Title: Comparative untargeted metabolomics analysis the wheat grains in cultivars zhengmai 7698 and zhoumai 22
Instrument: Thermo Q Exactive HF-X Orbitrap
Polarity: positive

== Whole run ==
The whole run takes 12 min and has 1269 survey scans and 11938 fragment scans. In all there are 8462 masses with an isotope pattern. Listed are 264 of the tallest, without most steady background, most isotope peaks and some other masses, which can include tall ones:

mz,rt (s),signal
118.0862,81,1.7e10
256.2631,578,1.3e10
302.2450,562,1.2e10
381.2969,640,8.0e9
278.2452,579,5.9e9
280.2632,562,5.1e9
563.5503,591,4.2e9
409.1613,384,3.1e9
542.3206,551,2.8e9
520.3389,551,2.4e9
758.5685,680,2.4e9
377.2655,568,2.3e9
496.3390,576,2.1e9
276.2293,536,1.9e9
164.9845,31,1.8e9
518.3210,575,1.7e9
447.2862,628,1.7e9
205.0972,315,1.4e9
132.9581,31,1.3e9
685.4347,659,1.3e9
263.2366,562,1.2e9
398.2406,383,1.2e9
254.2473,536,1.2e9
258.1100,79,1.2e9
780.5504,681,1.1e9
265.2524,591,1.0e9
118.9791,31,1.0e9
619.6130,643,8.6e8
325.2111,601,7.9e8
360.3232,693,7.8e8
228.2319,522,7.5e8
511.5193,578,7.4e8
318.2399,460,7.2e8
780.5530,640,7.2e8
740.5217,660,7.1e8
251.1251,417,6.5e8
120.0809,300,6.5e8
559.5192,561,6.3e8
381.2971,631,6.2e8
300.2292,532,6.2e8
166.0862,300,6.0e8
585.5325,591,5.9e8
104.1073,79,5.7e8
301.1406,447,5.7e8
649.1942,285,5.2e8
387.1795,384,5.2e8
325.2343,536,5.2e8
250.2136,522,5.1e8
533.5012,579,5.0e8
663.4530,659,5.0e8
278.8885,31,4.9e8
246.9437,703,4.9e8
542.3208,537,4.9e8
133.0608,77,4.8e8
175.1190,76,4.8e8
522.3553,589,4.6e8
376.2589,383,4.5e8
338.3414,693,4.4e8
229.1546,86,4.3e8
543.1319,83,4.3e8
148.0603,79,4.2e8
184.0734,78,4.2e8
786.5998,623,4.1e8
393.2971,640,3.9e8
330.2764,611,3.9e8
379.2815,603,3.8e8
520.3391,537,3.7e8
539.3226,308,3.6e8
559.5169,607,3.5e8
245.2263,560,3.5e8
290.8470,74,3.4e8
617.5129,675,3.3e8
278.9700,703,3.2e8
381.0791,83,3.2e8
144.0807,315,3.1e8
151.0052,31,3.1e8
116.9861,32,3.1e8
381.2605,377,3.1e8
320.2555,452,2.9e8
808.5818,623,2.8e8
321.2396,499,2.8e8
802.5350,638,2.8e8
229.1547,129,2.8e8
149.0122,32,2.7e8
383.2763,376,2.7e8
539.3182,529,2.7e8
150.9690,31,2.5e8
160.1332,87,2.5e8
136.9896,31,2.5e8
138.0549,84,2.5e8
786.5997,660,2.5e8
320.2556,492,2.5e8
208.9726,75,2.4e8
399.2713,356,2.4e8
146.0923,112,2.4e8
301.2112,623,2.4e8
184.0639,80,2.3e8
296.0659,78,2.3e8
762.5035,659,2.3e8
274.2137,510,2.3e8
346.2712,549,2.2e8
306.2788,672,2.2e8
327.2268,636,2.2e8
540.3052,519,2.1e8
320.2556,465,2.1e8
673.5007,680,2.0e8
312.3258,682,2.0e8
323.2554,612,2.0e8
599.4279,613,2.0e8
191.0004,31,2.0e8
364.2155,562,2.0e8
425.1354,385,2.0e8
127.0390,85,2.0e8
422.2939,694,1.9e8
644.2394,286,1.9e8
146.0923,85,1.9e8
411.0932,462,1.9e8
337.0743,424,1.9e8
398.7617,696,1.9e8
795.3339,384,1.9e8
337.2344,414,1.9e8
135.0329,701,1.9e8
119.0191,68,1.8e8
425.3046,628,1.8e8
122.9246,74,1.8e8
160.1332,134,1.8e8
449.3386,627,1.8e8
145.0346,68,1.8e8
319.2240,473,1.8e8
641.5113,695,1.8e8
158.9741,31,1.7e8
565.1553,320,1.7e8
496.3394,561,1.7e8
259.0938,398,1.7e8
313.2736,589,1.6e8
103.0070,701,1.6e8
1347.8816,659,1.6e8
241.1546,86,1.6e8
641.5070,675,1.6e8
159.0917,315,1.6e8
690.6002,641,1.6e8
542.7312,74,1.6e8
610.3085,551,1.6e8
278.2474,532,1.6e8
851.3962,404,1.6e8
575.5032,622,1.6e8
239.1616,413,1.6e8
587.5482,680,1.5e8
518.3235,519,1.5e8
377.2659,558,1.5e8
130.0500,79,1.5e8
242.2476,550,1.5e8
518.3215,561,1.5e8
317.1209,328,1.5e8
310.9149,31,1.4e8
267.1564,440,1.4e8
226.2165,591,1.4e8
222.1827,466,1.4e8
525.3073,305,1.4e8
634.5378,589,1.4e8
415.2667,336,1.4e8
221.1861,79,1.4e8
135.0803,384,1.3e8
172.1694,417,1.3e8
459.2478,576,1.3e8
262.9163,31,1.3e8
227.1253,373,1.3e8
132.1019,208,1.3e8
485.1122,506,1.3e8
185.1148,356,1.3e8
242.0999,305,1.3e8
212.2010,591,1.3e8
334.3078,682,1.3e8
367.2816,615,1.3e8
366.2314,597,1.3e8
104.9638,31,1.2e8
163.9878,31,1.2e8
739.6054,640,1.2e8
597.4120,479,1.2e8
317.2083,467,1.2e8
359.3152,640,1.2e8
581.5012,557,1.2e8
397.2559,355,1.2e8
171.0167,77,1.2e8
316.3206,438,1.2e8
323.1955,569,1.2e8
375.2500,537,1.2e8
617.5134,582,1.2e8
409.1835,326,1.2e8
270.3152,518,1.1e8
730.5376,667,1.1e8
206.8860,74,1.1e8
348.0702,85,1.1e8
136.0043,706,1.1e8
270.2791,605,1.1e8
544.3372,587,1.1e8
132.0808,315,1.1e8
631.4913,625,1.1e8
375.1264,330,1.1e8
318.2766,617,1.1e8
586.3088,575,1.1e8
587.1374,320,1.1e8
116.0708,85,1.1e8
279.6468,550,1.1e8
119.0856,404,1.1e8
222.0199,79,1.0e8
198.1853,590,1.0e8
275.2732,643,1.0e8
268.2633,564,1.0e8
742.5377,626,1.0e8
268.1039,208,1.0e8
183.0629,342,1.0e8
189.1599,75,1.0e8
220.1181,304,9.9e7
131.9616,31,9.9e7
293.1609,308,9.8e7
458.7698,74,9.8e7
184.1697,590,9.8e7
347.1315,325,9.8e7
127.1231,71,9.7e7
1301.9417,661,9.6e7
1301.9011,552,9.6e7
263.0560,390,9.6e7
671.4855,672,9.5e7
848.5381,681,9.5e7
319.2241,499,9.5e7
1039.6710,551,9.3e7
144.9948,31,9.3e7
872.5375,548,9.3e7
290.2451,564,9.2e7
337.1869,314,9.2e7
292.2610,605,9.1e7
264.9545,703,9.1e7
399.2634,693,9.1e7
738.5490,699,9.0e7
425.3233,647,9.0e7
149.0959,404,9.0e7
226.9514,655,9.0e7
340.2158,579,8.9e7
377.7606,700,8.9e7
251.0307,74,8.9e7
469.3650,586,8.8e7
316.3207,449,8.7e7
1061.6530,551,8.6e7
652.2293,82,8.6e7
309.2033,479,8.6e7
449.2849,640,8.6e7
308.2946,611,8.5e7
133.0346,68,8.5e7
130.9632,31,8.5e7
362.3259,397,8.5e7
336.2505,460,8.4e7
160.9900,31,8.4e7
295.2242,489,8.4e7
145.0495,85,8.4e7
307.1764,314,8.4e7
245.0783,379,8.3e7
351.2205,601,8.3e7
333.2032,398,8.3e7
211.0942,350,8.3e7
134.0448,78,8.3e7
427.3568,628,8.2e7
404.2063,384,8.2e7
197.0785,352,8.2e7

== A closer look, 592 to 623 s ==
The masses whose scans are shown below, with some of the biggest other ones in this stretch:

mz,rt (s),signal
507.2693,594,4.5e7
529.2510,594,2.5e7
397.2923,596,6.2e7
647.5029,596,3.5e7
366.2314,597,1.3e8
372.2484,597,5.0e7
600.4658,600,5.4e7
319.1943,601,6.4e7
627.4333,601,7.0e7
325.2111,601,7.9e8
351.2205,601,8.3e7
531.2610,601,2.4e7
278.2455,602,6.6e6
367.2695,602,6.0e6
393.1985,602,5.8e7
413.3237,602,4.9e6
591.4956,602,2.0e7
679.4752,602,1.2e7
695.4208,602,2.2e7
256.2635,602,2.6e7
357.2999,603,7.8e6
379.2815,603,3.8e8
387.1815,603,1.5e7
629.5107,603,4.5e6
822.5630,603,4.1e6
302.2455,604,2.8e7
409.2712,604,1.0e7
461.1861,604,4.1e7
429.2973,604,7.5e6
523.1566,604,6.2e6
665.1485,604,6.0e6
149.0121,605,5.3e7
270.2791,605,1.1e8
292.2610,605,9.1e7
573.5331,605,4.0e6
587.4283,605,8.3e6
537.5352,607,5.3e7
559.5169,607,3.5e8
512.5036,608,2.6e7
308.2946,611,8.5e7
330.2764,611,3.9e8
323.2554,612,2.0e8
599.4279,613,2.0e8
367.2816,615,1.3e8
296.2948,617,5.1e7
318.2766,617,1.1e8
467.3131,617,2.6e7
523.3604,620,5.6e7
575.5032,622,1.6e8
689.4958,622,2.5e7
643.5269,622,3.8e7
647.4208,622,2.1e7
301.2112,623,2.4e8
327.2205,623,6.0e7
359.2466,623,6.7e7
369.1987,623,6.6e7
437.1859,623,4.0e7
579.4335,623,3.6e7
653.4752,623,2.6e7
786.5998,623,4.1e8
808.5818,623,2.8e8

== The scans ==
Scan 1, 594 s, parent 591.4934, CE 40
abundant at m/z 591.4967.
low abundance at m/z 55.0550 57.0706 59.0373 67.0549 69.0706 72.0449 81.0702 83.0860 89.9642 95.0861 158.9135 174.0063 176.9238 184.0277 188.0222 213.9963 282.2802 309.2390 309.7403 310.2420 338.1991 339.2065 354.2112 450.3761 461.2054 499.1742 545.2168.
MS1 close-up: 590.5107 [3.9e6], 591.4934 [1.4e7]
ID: Small ions: 95.0861 C7H11+, 83.0860 C6H11+, 81.0702 C6H9+, 72.0449 C3H6NO+, 69.0706 C5H9+, 67.0549 C5H7+, 57.0706 C4H9+, 55.0550 C4H7+.

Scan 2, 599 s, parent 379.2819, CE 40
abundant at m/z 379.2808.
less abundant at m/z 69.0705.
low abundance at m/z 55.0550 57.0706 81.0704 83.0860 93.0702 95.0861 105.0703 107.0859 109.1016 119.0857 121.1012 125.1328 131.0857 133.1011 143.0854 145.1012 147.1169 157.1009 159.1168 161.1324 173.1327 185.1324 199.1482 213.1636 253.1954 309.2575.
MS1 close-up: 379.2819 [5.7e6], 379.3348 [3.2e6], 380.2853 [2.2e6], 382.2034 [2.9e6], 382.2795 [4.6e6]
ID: Likely the lipid MG 18:1 (C21H40O4, [M+Na]+). Another ion of the same compound would help confirm this.
Peak assignments:
55.0550 C4H7+
57.0706 C4H9+
69.0705 C5H9+
81.0704 C6H9+
83.0860 C6H11+
93.0702 C7H9+
95.0861 C7H11+
105.0703 C8H9+
107.0859 C8H11+
109.1016 C8H13+
119.0857 C9H11+
121.1012 C9H13+
125.1328 C9H17+
131.0857 C10H11+
133.1011 C10H13+
143.0854 C11H11+
145.1012 C11H13+
147.1169 C11H15+
157.1009 C12H13+
159.1168 C12H15+
161.1324 C12H17+
173.1327 C13H17+
185.1324 C14H17+
199.1482 C15H19+
379.2808 C21H40NaO4+ (precursor)

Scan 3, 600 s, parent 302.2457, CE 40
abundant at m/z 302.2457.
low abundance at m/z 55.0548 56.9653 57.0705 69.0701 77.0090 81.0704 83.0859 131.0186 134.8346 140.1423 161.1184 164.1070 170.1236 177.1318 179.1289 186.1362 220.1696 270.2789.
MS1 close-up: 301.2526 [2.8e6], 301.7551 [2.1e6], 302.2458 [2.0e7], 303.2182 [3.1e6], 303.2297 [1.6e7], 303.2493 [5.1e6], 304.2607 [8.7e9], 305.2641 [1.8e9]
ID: Composition C18H33NNaO+; not identified further. Another ion of the same compound would help confirm this.

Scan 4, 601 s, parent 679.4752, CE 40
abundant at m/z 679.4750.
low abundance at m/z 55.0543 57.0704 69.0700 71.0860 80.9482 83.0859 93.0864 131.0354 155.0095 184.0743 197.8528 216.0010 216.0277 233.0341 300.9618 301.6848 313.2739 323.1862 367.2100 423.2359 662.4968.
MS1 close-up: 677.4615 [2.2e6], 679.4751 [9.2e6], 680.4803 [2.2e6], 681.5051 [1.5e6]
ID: Small ions: 83.0859 C6H11+, 71.0860 C5H11+, 69.0700 C5H9+, 57.0704 C4H9+, 55.0543 C4H7+.

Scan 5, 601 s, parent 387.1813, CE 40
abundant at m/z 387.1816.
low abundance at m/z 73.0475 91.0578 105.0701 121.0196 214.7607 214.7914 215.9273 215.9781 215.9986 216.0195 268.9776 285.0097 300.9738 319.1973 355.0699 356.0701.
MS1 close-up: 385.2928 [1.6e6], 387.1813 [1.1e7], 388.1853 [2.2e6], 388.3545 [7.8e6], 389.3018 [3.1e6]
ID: Likely siloxane background ion.

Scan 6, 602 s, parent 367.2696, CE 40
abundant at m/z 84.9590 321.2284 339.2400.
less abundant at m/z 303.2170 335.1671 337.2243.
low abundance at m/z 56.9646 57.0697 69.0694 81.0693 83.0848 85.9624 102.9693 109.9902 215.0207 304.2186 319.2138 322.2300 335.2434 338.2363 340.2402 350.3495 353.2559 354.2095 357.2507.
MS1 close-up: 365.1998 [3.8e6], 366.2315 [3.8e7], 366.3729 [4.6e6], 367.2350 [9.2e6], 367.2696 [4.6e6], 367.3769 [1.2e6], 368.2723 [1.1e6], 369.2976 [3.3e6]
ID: Mass differences fit C2H4 to 339.2400, C2H6O to 321.2284. The spectrum may be mixed.

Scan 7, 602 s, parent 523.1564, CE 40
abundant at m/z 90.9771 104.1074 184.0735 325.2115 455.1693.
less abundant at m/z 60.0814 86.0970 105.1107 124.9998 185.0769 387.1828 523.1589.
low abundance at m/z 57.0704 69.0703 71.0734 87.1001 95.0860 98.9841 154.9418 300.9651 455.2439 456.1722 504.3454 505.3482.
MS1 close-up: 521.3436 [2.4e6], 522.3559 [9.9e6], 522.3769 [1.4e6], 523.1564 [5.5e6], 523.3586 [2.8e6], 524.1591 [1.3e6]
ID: Small ions: 104.1074 C5H14NO+, 86.0970 C5H12N+, 60.0814 C3H10N+.

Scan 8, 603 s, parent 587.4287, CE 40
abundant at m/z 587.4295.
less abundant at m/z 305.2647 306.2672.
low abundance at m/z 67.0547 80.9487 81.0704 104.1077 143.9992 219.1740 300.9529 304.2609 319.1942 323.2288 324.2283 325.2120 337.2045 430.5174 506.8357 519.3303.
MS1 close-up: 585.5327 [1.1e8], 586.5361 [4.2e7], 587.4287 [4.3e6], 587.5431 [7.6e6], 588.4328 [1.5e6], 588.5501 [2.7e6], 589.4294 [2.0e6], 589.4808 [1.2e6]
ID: Small ions: 81.0704 C6H9+, 67.0547 C5H7+. The spectrum may be mixed.

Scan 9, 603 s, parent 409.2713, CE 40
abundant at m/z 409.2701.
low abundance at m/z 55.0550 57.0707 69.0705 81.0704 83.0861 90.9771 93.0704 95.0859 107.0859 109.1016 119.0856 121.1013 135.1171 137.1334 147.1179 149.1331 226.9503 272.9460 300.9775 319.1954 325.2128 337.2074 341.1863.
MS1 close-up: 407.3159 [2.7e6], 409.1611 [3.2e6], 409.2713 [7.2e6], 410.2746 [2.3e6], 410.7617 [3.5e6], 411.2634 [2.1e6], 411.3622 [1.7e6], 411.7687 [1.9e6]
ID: Tentative composition C25H38NaO3+.
Peak assignments:
55.0550 C4H7+
57.0707 C4H9+
69.0705 C5H9+
81.0704 C6H9+
83.0861 C6H11+
93.0704 C7H9+
95.0859 C7H11+
107.0859 C8H11+
109.1016 C8H13+
119.0856 C9H11+
121.1013 C9H13+
135.1171 C10H15+
137.1334 C10H17+
147.1179 C11H15+
149.1331 C11H17+
409.2701 C25H38NaO3+ (precursor)

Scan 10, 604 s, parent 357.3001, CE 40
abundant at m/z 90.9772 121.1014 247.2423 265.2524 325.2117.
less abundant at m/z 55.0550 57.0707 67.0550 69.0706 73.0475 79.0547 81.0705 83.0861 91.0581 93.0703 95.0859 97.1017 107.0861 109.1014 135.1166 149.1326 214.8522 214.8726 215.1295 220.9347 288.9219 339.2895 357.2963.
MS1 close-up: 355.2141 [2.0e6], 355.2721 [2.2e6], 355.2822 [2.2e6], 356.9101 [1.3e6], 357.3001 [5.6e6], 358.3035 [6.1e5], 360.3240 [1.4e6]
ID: Comes out with scan 2, and the two masses fit one molecule, C21H40O4, as [M+Na]+ there and [M+H]+ here. So this ion is probably C21H41O4+.
Peak assignments:
55.0550 C4H7+
57.0707 C4H9+
67.0550 C5H7+
69.0706 C5H9+
79.0547 C6H7+
81.0705 C6H9+
83.0861 C6H11+
93.0703 C7H9+
95.0859 C7H11+
97.1017 C7H13+
107.0861 C8H11+
109.1014 C8H13+
121.1014 C9H13+
135.1166 C10H15+
149.1326 C11H17+
247.2423 C18H31+
265.2524 C18H33O+
339.2895 C21H39O3+

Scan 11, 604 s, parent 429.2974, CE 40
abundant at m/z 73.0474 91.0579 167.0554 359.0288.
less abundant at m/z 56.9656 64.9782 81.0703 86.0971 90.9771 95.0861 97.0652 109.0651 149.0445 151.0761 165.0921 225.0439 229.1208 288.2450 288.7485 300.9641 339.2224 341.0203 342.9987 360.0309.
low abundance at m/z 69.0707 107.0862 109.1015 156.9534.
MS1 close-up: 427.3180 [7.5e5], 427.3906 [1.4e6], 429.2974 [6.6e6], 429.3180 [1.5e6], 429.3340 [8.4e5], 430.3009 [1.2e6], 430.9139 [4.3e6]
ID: Likely siloxane background ion.

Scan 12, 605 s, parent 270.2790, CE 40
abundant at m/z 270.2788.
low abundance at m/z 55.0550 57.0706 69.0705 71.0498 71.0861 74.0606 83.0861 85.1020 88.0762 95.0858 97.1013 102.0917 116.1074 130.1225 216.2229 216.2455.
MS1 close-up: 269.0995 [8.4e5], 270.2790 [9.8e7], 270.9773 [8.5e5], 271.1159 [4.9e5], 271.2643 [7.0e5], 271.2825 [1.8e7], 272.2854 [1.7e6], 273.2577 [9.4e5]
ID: Tentatively Heptadecanamide, CCCCCCCCCCCCCCCCC(N)=O or a related isomer (C17H35NO, [M+H]+).
Peak assignments:
55.0550 C4H7+
57.0706 C4H9+
69.0705 C5H9+
71.0498 C4H7O+
71.0861 C5H11+
74.0606 C3H8NO+
83.0861 C6H11+
85.1020 C6H13+
88.0762 C4H10NO+
95.0858 C7H11+
97.1013 C7H13+
102.0917 C5H12NO+
116.1074 C6H14NO+
130.1225 C7H16NO+
270.2788 C17H36NO+ (precursor)

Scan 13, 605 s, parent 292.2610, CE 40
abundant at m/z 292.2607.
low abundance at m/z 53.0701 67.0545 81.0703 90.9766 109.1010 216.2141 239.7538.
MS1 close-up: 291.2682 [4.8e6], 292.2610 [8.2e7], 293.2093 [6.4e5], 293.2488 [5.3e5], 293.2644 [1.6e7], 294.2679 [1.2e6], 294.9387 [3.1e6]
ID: Appears at about the same time as scan 12, and together they fit one molecule, C17H35NO, as [M+H]+ there and [M+Na]+ here. So this ion is probably C17H35NNaO+.

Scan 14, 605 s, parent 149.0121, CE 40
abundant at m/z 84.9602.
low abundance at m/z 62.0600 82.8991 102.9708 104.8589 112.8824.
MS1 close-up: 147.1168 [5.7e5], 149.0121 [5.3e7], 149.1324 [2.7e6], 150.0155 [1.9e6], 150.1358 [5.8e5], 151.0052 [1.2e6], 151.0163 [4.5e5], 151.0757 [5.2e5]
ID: Likely inorganic or metal-containing ion.

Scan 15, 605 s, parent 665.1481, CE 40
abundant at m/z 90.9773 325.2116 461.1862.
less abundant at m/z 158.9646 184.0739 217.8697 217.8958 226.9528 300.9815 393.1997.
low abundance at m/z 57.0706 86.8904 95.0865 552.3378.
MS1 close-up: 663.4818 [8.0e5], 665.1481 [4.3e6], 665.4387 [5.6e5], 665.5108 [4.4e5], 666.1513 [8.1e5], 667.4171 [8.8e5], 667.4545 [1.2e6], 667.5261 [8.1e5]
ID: Small ions: 95.0865 C7H11+, 57.0706 C4H9+.

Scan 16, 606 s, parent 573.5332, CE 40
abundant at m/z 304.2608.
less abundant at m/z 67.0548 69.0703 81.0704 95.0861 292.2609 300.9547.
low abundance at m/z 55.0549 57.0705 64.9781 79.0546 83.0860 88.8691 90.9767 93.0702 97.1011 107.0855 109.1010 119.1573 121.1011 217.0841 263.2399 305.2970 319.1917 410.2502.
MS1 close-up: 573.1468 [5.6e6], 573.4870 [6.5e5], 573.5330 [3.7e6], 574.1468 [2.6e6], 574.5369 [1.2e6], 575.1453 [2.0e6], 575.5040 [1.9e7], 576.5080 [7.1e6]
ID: Small ions: 121.1011 C9H13+, 109.1010 C8H13+, 107.0855 C8H11+, 97.1011 C7H13+, 95.0861 C7H11+, 93.0702 C7H9+, 83.0860 C6H11+, 81.0704 C6H9+, 79.0546 C6H7+, 69.0703 C5H9+, 67.0548 C5H7+, 57.0705 C4H9+, 55.0549 C4H7+. The spectrum may be mixed.

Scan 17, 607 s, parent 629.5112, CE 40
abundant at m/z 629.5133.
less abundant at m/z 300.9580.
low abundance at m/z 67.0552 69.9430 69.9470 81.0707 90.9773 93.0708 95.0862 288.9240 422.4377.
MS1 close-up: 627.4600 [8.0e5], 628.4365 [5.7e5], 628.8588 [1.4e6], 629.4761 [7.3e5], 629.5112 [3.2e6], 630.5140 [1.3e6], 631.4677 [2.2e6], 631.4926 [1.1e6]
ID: Likely inorganic or metal-containing ion.

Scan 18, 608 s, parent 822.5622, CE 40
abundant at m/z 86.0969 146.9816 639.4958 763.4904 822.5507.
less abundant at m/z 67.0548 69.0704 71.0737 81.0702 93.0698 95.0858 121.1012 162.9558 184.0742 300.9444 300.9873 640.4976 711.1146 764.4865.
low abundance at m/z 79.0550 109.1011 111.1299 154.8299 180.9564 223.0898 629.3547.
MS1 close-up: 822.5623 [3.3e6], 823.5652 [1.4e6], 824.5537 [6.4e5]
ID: Tentative composition C44H82NNaO9P+. Likely class: Glycerophospholipids. Another ion of the same compound would help confirm this.
Peak assignments:
67.0548 C5H7+
69.0704 C5H9+
79.0550 C6H7+
81.0702 C6H9+
86.0969 C5H12N+
93.0698 C7H9+
95.0858 C7H11+
109.1011 C8H13+
121.1012 C9H13+
146.9816 C2H5NaO4P+
763.4904 C41H73NaO9P+
764.4865 C40H72NNaO9P+

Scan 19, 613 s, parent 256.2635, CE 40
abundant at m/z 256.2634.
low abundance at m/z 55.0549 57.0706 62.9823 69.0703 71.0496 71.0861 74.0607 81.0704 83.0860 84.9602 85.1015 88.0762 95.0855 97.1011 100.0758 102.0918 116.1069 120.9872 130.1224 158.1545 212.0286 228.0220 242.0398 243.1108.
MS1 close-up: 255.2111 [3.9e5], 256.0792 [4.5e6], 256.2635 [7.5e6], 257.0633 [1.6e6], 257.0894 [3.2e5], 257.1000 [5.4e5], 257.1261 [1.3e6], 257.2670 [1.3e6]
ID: [M+H]+ of C16H33NO; probably Palmitamide, CCCCCCCCCCCCCCCC(N)=O or a near isomer.
Peak assignments:
55.0549 C4H7+
57.0706 C4H9+
69.0703 C5H9+
71.0496 C4H7O+
71.0861 C5H11+
74.0607 C3H8NO+
81.0704 C6H9+
83.0860 C6H11+
85.1015 C6H13+
88.0762 C4H10NO+
95.0855 C7H11+
97.1011 C7H13+
100.0758 C5H10NO+
102.0918 C5H12NO+
116.1069 C6H14NO+
130.1224 C7H16NO+
158.1545 C9H20NO+
256.2634 C16H34NO+ (precursor)

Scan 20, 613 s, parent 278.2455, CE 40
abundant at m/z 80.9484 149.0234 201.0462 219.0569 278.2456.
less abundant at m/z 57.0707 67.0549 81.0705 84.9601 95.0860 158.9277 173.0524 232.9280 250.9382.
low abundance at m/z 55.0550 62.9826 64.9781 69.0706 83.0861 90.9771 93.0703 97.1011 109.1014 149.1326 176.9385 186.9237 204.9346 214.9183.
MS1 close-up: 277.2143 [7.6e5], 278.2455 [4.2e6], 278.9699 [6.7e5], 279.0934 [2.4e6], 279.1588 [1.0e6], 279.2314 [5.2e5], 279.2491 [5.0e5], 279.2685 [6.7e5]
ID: Composition C16H33NNaO+; not identified further. Another ion of the same compound would help confirm this. Much of the strong signal is not assigned to this ion.

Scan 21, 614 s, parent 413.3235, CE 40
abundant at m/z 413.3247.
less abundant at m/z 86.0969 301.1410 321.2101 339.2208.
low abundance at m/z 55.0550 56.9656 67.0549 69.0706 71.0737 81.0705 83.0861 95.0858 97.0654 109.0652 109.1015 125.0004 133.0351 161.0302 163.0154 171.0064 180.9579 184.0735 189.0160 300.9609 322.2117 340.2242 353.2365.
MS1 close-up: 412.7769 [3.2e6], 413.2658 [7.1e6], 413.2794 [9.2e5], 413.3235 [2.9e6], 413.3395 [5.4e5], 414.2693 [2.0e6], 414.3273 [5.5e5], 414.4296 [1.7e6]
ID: Small ions: 109.1015 C8H13+, 109.0652 C7H9O+, 97.0654 C6H9O+, 95.0858 C7H11+, 86.0969 C5H12N+, 83.0861 C6H11+, 81.0705 C6H9+, 69.0706 C5H9+, 67.0549 C5H7+, 55.0550 C4H7+. The spectrum may be mixed.

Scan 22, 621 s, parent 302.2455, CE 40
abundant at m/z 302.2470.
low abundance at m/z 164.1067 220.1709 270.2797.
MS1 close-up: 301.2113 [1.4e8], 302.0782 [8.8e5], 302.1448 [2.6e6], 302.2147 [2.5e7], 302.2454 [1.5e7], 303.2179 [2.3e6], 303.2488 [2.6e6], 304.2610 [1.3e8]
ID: Composition C18H33NNaO+; not identified further. Another ion of the same compound would help confirm this. The spectrum may be mixed.

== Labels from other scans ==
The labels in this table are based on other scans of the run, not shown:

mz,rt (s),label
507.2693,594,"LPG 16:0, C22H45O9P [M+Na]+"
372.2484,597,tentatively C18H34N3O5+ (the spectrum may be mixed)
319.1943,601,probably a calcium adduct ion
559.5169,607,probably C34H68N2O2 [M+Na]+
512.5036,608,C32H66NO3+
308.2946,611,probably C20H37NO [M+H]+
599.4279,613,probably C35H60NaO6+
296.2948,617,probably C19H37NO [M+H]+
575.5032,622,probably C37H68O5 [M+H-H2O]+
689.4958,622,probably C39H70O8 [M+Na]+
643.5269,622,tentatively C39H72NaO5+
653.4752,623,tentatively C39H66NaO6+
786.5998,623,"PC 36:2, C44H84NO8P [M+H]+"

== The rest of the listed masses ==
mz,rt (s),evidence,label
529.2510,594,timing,probably [M+2Na-H]+ of the molecule that gives 507.2693 (LPG 16:0)
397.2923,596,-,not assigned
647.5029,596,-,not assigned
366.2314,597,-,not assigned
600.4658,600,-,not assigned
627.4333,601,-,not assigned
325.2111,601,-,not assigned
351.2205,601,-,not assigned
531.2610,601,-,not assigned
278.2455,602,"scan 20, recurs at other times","probably C16H33NNaO+ (the spectrum may be mixed) (perhaps background, or a peak's tail)"
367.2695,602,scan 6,not assigned
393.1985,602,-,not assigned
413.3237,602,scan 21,not assigned
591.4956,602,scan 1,not assigned
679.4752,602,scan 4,not assigned
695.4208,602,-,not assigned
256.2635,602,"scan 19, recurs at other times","likely Palmitamide or an isomer, C16H33NO [M+H]+, usually a lab contaminant (perhaps background, or a peak's tail)"
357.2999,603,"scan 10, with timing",probably [M+H]+ of the molecule that gives 379.2815 (likely MG 18:1)
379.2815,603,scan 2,"likely MG 18:1, C21H40O4 [M+Na]+"
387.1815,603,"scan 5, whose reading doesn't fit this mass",not assigned
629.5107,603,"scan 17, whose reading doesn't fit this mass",not assigned
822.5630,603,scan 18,tentatively C44H82NNaO9P+
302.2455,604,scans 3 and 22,probably C18H33NNaO+
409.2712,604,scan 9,tentatively C25H38NaO3+
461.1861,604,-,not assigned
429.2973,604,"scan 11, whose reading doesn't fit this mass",not assigned
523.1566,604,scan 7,not assigned
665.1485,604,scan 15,not assigned
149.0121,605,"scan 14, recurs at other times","probably an inorganic or metal-containing ion (perhaps background, or a peak's tail)"
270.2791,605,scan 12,"tentatively Heptadecanamide or an isomer, C17H35NO [M+H]+, usually a lab contaminant"
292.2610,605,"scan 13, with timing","probably [M+Na]+ of the molecule that gives 270.2791 (tentatively Heptadecanamide or an isomer), usually a lab contaminant"
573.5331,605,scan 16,not assigned
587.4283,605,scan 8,not assigned
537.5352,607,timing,probably [M+H]+ of the molecule that gives 559.5169 (C34H68N2O2)
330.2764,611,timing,probably [M+Na]+ of the molecule that gives 308.2946 (C20H37NO)
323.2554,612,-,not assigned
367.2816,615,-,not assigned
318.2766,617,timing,probably [M+Na]+ of the molecule that gives 296.2948 (C19H37NO)
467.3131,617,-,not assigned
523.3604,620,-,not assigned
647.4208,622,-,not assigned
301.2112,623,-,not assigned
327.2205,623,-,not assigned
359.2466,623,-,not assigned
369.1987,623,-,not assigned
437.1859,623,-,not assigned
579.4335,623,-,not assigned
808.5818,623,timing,probably [M+Na]+ of the molecule that gives 786.5998 (PC 36:2)

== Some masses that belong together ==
- At 594 s, 2 masses probably come from one molecule, LPG 16:0 (C22H45O9P): 507.2693 [M+Na]+ and 529.2510 [M+2Na-H]+.
- At 603 s, 2 masses probably come from one molecule, likely MG 18:1 (C21H40O4): 379.2815 [M+Na]+ and 357.2999 [M+H]+.
- At 605 s, 2 masses probably come from one molecule, tentatively Heptadecanamide or an isomer (C17H35NO), usually a lab contaminant: 270.2791 [M+H]+ and 292.2610 [M+Na]+.
- At 607 s, 2 masses probably come from one molecule, C34H68N2O2: 559.5169 [M+Na]+ and 537.5352 [M+H]+.
- At 611 s, 2 masses probably come from one molecule, C20H37NO: 308.2946 [M+H]+ and 330.2764 [M+Na]+.
- At 617 s, 2 masses probably come from one molecule, C19H37NO: 296.2948 [M+H]+ and 318.2766 [M+Na]+.
- At 623 s, 2 masses probably come from one molecule, PC 36:2 (C44H84NO8P): 786.5998 [M+H]+ and 808.5818 [M+Na]+.